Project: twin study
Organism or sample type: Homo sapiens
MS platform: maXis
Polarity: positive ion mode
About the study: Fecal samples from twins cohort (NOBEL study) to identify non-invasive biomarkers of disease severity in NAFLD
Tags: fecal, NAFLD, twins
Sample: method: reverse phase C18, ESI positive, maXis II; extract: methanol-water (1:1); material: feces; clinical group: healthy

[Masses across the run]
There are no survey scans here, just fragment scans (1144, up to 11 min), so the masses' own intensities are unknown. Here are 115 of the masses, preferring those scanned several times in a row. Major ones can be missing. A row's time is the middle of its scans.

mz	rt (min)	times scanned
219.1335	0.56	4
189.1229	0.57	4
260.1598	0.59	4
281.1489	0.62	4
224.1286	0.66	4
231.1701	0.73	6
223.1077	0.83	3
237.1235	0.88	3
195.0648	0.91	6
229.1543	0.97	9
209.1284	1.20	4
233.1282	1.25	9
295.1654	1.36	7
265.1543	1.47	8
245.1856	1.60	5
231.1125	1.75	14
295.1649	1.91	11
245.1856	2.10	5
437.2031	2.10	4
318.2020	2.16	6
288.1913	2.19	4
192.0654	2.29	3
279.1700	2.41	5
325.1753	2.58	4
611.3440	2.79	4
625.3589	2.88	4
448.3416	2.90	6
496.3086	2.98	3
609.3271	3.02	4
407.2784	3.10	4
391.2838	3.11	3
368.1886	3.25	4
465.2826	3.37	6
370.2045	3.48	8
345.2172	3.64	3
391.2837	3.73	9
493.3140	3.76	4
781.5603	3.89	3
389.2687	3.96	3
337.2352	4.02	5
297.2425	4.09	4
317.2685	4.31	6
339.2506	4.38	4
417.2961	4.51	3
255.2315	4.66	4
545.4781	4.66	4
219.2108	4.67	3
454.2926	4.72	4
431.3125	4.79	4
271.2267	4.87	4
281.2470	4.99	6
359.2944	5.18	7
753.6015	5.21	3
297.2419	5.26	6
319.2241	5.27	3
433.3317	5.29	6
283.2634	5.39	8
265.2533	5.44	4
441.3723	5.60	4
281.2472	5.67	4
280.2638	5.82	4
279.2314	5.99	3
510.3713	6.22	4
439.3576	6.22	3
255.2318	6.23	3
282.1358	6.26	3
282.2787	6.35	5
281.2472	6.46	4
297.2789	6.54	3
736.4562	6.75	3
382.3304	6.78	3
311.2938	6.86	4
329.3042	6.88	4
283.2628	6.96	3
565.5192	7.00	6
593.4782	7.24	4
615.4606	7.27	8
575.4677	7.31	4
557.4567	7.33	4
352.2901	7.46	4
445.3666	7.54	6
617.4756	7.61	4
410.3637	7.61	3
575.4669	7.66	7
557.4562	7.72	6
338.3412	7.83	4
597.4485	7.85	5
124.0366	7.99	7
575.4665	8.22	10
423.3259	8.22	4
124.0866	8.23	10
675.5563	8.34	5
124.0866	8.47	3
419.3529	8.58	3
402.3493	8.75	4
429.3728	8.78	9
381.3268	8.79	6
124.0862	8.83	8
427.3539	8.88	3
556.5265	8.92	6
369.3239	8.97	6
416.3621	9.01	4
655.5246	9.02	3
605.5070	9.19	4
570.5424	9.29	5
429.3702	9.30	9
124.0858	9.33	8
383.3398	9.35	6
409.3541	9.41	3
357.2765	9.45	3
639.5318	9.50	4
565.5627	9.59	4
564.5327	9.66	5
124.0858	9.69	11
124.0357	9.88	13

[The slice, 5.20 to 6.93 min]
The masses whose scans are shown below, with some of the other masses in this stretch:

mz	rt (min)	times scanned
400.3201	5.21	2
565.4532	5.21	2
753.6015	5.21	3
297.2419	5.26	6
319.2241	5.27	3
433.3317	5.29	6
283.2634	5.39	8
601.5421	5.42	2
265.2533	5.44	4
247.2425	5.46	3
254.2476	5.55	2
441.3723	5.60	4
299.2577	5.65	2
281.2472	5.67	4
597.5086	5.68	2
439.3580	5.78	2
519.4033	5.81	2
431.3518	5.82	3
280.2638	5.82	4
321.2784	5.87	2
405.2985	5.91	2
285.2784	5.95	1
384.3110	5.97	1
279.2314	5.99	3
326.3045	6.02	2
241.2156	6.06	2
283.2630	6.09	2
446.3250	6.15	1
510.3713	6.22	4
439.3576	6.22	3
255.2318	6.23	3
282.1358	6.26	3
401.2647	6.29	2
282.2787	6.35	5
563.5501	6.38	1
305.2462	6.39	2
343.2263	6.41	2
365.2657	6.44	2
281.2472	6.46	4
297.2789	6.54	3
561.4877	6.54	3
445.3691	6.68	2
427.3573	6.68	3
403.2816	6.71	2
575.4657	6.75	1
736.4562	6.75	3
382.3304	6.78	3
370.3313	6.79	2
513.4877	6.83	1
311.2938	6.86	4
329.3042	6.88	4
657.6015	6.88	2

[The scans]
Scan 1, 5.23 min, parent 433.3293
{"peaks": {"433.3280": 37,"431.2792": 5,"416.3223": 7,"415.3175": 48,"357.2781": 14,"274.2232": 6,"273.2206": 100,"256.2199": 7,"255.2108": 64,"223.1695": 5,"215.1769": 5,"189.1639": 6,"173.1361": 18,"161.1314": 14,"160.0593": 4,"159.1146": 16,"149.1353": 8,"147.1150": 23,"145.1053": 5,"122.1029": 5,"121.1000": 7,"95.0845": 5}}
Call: Likely formula C27H44O4 ([M+H]+, ion C27H45O4+).
Peaks: 95.0845 C7H11+; 121.1000 C9H13+; 161.1314 C12H17+; 189.1639 C14H21+; 223.1695 C14H23O2+; 255.2108 C19H27+ (C8H18O4 lost); 273.2206 C19H29O+ (C8H16O3 lost); 357.2781 C24H37O2+ (C3H8O2 lost); 415.3175 C27H43O3+ (H2O lost); 433.3280 precursor

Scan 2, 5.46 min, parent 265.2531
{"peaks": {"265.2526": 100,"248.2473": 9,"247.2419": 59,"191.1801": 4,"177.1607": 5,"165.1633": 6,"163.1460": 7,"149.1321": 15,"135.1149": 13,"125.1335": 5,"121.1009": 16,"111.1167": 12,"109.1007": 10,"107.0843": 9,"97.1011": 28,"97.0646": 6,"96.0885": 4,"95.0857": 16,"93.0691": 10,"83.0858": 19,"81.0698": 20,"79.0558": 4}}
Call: Ion formula C18H33O+; adduct and structure open. Likely class: Fatty Acyls.
Peaks: 81.0698 C6H9+ (C12H24O lost); 83.0858 C6H11+ (C12H22O lost); 93.0691 C7H9+ (C11H24O lost); 95.0857 C7H11+ (C11H22O lost); 97.0646 C6H9O+ (C12H24 lost); 97.1011 C7H13+ (C11H20O lost); 107.0843 C8H11+ (C10H22O lost); 109.1007 C8H13+ (C10H20O lost); 111.1167 C8H15+ (C10H18O lost); 121.1009 C9H13+ (C9H20O lost); 149.1321 C11H17+ (C7H16O lost); 165.1633 C12H21+ (C6H12O lost); 191.1801 C14H23+ (C4H10O lost); 247.2419 C18H31+ (H2O lost); 265.2526 precursor

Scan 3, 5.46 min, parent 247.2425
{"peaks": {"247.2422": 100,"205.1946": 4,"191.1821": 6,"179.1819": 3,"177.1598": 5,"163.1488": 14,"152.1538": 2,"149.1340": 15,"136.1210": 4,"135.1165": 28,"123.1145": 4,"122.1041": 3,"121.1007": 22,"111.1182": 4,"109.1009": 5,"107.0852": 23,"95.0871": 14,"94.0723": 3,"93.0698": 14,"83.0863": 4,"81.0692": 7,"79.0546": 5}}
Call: Ion formula C18H31+; adduct and structure open.
Peaks: 79.0546 C6H7+ (C12H24 lost); 81.0692 C6H9+ (C12H22 lost); 83.0863 C6H11+ (C12H20 lost); 93.0698 C7H9+ (C11H22 lost); 107.0852 C8H11+ (C10H20 lost); 109.1009 C8H13+ (C10H18 lost); 121.1007 C9H13+ (C9H18 lost); 135.1165 C10H15+ (C8H16 lost); 163.1488 C12H19+ (C6H12 lost); 205.1946 C15H25+ (C3H6 lost); 247.2422 precursor

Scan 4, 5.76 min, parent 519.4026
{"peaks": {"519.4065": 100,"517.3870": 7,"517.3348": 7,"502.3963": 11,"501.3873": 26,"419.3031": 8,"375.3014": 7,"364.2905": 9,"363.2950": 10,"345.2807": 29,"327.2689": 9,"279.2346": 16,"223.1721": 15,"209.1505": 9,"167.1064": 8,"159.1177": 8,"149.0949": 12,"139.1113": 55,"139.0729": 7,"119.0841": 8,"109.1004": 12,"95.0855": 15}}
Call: Tentative composition C32H55O5+. This scan alone may not settle the call.

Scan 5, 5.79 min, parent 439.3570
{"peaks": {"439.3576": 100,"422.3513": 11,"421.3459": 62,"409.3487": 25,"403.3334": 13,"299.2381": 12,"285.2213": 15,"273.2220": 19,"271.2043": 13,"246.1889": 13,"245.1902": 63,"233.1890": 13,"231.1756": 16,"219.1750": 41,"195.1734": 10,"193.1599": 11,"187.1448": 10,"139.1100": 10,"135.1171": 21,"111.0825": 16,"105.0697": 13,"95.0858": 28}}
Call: Ion formula C30H47O2+; adduct and structure open.
Peaks: 95.0858 C7H11+; 105.0697 C8H9+; 135.1171 C10H15+; 195.1734 C13H23O+; 219.1750 C15H23O+; 233.1890 C16H25O+; 245.1902 C17H25O+ (C13H22O lost); 271.2043 C19H27O+ (C11H20O lost); 273.2220 C19H29O+ (C11H18O lost); 285.2213 C20H29O+ (C10H18O lost); 299.2381 C21H31O+ (C9H16O lost); 403.3334 C30H43+ (2 H2O lost); 421.3459 C30H45O+ (H2O lost); 439.3576 precursor

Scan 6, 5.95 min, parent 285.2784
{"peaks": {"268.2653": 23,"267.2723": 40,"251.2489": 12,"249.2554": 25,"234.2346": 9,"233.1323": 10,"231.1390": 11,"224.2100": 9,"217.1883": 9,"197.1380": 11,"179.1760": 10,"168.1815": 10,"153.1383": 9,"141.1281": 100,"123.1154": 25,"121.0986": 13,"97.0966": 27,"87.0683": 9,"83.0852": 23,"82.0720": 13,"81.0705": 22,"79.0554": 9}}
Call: Ion formula C18H37O2+; adduct and structure open.

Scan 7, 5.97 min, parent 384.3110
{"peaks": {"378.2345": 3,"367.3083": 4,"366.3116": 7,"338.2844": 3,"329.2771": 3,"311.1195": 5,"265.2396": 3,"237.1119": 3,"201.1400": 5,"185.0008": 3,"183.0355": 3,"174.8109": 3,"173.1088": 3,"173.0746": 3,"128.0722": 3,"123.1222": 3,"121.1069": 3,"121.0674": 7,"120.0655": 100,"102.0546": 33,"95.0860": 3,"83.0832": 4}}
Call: Ion formula C22H42NO4+; adduct and structure open. Likely class: Carboxylic acids and derivatives.
Peaks: 102.0546 C4H8NO2+; 120.0655 C4H10NO3+

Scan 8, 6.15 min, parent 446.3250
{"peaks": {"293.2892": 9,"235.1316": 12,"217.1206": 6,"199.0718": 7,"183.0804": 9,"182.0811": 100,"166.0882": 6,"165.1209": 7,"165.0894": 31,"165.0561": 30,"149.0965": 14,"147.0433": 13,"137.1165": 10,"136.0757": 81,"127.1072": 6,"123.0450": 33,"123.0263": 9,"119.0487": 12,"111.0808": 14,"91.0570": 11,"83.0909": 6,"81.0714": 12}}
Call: Ion formula C27H44NO4+; adduct and structure open.
Peaks: 111.0808 C7H11O+; 119.0487 C8H7O+; 136.0757 C8H10NO+; 147.0433 C9H7O2+; 149.0965 C10H13O+; 165.0561 C12H7N+•; 182.0811 C9H12NO3+; 183.0804 C13H11O+; 217.1206 C14H17O2+; 235.1316 C14H19O3+

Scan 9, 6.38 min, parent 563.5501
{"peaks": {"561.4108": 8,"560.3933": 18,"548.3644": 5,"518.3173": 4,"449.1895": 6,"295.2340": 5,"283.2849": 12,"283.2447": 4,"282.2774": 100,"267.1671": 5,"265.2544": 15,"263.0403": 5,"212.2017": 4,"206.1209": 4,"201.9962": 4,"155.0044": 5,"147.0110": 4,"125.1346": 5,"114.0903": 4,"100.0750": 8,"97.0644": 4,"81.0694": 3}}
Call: Tentative composition C36H71N2O2+.
Peaks: 100.0750 C5H10NO+; 114.0903 C6H12NO+; 282.2774 C18H36NO+

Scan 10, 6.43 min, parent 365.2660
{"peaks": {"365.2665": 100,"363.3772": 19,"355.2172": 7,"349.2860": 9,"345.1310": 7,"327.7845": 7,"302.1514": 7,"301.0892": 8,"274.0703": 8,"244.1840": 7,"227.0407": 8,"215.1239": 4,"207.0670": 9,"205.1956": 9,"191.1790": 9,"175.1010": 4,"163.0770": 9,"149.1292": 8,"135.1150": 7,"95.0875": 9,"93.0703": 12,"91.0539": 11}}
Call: Small ions: 93.0703 C7H9+, 91.0539 C7H7+. No formula scored well. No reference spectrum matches.

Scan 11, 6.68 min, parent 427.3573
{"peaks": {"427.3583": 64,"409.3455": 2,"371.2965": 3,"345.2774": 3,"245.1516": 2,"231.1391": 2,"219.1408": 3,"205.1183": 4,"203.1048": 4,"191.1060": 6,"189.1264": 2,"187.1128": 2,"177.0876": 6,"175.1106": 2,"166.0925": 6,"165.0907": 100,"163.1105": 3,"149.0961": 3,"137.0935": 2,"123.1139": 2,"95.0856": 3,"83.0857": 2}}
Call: Ion formula C29H47O2+; adduct and structure open. Likely class: Prenol lipids.
Peaks: 165.0907 C10H13O2+; 191.1060 C12H15O2+; 427.3583 precursor
Structure candidates for C29H46O2 [M+H]+, most likely first: CC(C)=CCCC(C)=CCCC(C)CCCC1(C)CCc2c(C)c(O)c(C)c(C)c2O1: 29%; not listed: 71%

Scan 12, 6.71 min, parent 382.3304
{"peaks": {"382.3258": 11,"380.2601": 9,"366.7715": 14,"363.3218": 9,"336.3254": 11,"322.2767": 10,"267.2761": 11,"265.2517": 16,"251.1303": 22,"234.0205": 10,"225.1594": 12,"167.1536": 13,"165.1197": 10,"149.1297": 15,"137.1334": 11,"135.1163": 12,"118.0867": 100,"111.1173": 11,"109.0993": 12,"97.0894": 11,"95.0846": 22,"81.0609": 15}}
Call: Likely formula C23H43NO3 ([M+H]+, ion C23H44NO3+). Likely class: Carboxylic acids and derivatives.
Peaks: 95.0846 C7H11+; 111.1173 C8H15+; 118.0867 C5H12NO2+; 135.1163 C10H15+; 265.2517 C18H33O+ (C5H11NO2 lost); 336.3254 C22H42NO+ (CH2O2 lost)

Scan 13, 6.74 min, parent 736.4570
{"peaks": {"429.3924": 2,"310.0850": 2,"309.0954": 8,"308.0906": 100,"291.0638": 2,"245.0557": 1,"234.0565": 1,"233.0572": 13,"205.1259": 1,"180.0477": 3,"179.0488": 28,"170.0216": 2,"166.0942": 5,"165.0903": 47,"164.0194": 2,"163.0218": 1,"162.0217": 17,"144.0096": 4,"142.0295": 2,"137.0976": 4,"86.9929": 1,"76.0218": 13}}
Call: Ion formula C39H66N3O8S+; adduct and structure open.
Peaks: 76.0218 C2H6NS+; 162.0217 C5H8NO3S+; 165.0903 C10H13O2+; 233.0572 C8H13N2O4S+

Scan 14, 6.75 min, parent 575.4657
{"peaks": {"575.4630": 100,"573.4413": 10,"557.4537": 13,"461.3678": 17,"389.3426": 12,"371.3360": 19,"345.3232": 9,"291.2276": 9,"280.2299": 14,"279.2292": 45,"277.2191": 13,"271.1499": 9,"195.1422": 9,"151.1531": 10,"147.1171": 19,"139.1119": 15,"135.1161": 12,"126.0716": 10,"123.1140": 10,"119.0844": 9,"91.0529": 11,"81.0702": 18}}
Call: Tentative composition C36H63O5+.

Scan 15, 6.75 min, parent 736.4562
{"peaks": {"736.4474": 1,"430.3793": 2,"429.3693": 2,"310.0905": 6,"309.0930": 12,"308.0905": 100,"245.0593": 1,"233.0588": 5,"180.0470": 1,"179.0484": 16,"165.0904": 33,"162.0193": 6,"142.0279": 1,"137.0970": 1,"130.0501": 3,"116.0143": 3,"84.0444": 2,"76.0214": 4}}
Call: Ion formula C39H66N3O8S+; adduct and structure open.
Peaks: 76.0214 C2H6NS+; 165.0904 C10H13O2+; 736.4474 precursor

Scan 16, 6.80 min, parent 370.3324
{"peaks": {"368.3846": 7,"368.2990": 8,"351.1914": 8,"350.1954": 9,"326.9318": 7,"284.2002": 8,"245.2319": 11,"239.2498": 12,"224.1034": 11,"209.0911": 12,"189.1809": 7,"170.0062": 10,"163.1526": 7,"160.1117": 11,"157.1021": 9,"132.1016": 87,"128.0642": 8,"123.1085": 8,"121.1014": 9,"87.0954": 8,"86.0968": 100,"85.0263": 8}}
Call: Ion formula C22H44NO3+; adduct and structure open.
Peaks: 86.0968 C5H12N+; 121.1014 C9H13+; 132.1016 C6H14NO2+; 160.1117 C11H14N+

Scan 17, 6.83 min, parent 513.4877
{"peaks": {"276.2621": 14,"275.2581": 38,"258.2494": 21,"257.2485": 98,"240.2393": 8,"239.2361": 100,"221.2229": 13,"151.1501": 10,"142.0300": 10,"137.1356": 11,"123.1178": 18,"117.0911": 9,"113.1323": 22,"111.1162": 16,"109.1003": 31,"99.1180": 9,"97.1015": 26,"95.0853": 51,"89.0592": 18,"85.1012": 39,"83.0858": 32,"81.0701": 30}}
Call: Ion formula C32H65O4+; adduct and structure open.
Peaks: 81.0701 C6H9+; 83.0858 C6H11+; 85.1012 C6H13+; 95.0853 C7H11+; 97.1015 C7H13+; 109.1003 C8H13+; 111.1162 C8H15+; 113.1323 C8H17+; 117.0911 C6H13O2+; 239.2361 C16H31O+; 257.2485 C16H33O2+; 275.2581 C16H35O3+

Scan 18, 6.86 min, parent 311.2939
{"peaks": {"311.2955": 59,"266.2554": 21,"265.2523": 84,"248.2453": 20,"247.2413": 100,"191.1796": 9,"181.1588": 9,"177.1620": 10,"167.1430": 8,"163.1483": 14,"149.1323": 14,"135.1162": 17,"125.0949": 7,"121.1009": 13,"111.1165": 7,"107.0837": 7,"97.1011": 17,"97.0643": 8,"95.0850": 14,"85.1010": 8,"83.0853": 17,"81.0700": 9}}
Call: Likely formula C20H38O2 ([M+H]+, ion C20H39O2+). Likely class: Fatty Acyls.
Peaks: 81.0700 C6H9+; 83.0853 C6H11+; 85.1010 C6H13+; 95.0850 C7H11+; 97.0643 C6H9O+; 97.1011 C7H13+; 111.1165 C8H15+; 121.1009 C9H13+; 125.0949 C8H13O+ (C12H26O lost); 135.1162 C10H15+; 149.1323 C11H17+; 163.1483 C12H19+; 167.1430 C11H19O+ (C9H20O lost); 181.1588 C12H21O+ (C8H18O lost); 247.2413 C18H31+; 265.2523 C18H33O+ (C2H6O lost); 311.2955 precursor

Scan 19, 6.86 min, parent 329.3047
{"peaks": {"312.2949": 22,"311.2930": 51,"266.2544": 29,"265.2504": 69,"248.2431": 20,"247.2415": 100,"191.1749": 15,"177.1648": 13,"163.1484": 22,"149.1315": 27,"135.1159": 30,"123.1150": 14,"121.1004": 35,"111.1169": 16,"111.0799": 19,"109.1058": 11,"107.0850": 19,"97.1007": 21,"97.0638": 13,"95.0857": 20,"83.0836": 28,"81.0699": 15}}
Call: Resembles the [M+H]+ spectrum of FA 18:1 ethyl ester (m/z 311.2945); the precursor differs by +H2O. That gives C20H41O3+. Probably water added: a hydrated form, or a less dehydrated ion of the same compound; the site is not known. The formula is firmer than the structure.
Peaks: 81.0699 C6H9+; 95.0857 C7H11+; 97.0638 C6H9O+; 97.1007 C7H13+; 107.0850 C8H11+; 111.0799 C7H11O+; 111.1169 C8H15+; 121.1004 C9H13+; 135.1159 C10H15+; 149.1315 C11H17+; 163.1484 C12H19+; 247.2415 C18H31+; 265.2504 C18H33O+; 311.2930 C20H39O2+ (H2O lost)

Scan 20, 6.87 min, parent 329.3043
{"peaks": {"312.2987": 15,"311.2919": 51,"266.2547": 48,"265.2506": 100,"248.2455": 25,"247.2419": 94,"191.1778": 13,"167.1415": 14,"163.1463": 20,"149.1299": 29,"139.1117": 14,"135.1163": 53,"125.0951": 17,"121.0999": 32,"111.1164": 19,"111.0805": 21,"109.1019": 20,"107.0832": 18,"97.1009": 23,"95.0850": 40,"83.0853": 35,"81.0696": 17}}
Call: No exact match. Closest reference: MG 18:1 ([M+H]+ 357.2999), shifted by -27.9949 (-CO). Formula C20H40O3, [M+H]+. Treat the relationship as a lead only.
Peaks: 81.0696 C6H9+; 83.0853 C6H11+; 95.0850 C7H11+; 97.1009 C7H13+; 109.1019 C8H13+; 111.0805 C7H11O+; 111.1164 C8H15+; 121.0999 C9H13+; 125.0951 C8H13O+; 135.1163 C10H15+; 139.1117 C9H15O+; 247.2419 C18H31+; 265.2506 C18H33O+; 311.2919 C20H39O2+ (H2O lost)

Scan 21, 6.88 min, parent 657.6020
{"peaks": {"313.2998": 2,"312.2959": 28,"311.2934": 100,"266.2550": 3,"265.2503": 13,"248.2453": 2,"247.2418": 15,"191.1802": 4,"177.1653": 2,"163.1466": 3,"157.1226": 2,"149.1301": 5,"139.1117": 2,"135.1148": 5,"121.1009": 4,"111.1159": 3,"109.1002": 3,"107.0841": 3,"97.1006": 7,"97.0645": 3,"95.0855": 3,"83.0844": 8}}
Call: Ion formula C40H81O6+; adduct and structure open. Likely class: Fatty Acyls.
Peaks: 83.0844 C6H11+; 97.1006 C7H13+; 121.1009 C9H13+; 247.2418 C18H31+; 265.2503 C18H33O+; 311.2934 C20H39O2+

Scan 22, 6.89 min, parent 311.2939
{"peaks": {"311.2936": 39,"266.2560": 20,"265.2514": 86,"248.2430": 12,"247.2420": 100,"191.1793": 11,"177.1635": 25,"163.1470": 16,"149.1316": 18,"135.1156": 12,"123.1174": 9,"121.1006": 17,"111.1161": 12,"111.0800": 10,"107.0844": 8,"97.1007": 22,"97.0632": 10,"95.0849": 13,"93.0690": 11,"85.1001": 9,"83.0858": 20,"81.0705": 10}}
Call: Comes out with scan 20, and together they fit one molecule, C20H40O3, as [M+H]+ there and [M+H-H2O]+ here. So this ion is probably C20H39O2+.
Peaks: 81.0705 C6H9+; 83.0858 C6H11+; 85.1001 C6H13+; 93.0690 C7H9+; 95.0849 C7H11+; 97.1007 C7H13+; 107.0844 C8H11+; 111.0800 C7H11O+; 111.1161 C8H15+; 121.1006 C9H13+; 123.1174 C9H15+ (C11H24O2 lost); 135.1156 C10H15+; 149.1316 C11H17+; 163.1470 C12H19+; 247.2420 C18H31+; 265.2514 C18H33O+ (C2H6O lost); 311.2936 precursor

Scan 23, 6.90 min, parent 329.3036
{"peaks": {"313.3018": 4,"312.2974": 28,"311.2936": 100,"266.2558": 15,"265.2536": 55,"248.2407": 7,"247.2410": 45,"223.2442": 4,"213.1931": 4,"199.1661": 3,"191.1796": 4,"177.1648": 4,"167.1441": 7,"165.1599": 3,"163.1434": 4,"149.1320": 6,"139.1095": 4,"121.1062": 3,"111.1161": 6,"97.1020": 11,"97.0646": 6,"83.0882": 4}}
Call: Likely formula C20H40O3 ([M+H]+, ion C20H41O3+). Likely class: Fatty Acyls.
Peaks: 97.0646 C6H9O+; 97.1020 C7H13+; 111.1161 C8H15+; 149.1320 C11H17+; 247.2410 C18H31+; 265.2536 C18H33O+; 311.2936 C20H39O2+ (H2O lost)
Structure candidates for C20H40O3 [M+H]+, most likely first: ethyl 12-hydroxyoctadecanoate, CCCCCCC(O)CCCCCCCCCCC(=O)OCC: 9%; ethyl 10-hydroxyoctadecanoate, CCCCCCCCC(O)CCCCCCCCC(=O)OCC: 7%; ethyl 9-hydroxyoctadecanoate, CCCCCCCCCC(O)CCCCCCCC(=O)OCC: 6%; not listed: 78%

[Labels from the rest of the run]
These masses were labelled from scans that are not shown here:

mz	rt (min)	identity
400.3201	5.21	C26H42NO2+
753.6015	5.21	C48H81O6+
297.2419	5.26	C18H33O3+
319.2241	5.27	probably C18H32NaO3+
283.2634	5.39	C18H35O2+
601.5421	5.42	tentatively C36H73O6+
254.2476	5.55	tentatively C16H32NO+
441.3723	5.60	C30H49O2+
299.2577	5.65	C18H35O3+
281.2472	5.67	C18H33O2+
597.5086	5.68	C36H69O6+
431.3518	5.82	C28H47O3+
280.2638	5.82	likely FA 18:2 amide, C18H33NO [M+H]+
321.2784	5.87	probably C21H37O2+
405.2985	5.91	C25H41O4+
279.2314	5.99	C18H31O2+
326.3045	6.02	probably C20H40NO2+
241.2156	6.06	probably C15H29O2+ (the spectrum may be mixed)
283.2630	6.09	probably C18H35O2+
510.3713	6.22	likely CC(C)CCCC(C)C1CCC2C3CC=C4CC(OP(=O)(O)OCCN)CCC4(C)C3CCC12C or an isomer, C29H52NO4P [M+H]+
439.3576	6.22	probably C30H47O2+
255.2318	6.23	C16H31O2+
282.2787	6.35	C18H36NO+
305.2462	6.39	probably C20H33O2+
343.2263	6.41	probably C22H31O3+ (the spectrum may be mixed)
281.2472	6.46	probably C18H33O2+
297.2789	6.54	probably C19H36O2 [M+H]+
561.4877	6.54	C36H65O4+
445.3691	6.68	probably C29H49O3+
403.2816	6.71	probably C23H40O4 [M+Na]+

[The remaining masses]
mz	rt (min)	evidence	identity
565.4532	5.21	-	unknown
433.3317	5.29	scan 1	probably C27H44O4 [M+H]+
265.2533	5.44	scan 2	C18H33O+
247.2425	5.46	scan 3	C18H31+
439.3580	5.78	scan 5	C30H47O2+
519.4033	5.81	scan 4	tentatively C32H55O5+
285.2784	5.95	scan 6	probably C18H37O2+
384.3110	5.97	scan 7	C22H42NO4+
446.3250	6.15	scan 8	C27H44NO4+
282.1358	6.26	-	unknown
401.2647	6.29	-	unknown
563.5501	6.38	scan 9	tentatively C36H71N2O2+
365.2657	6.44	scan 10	unknown
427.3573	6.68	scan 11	C29H47O2+
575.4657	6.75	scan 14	tentatively C36H63O5+
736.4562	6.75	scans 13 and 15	C39H66N3O8S+
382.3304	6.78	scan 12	probably C23H43NO3 [M+H]+
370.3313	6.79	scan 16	C22H44NO3+
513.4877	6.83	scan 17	C32H65O4+
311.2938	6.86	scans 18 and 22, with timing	probably [M+H-H2O]+ of the molecule that gives 329.3042 (C20H40O3)
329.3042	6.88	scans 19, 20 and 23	probably C20H40O3 [M+H]+
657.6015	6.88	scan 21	C40H81O6+

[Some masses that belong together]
- At 6.88 min, 2 masses probably come from one molecule, C20H40O3: 329.3042 [M+H]+ and 311.2938 [M+H-H2O]+.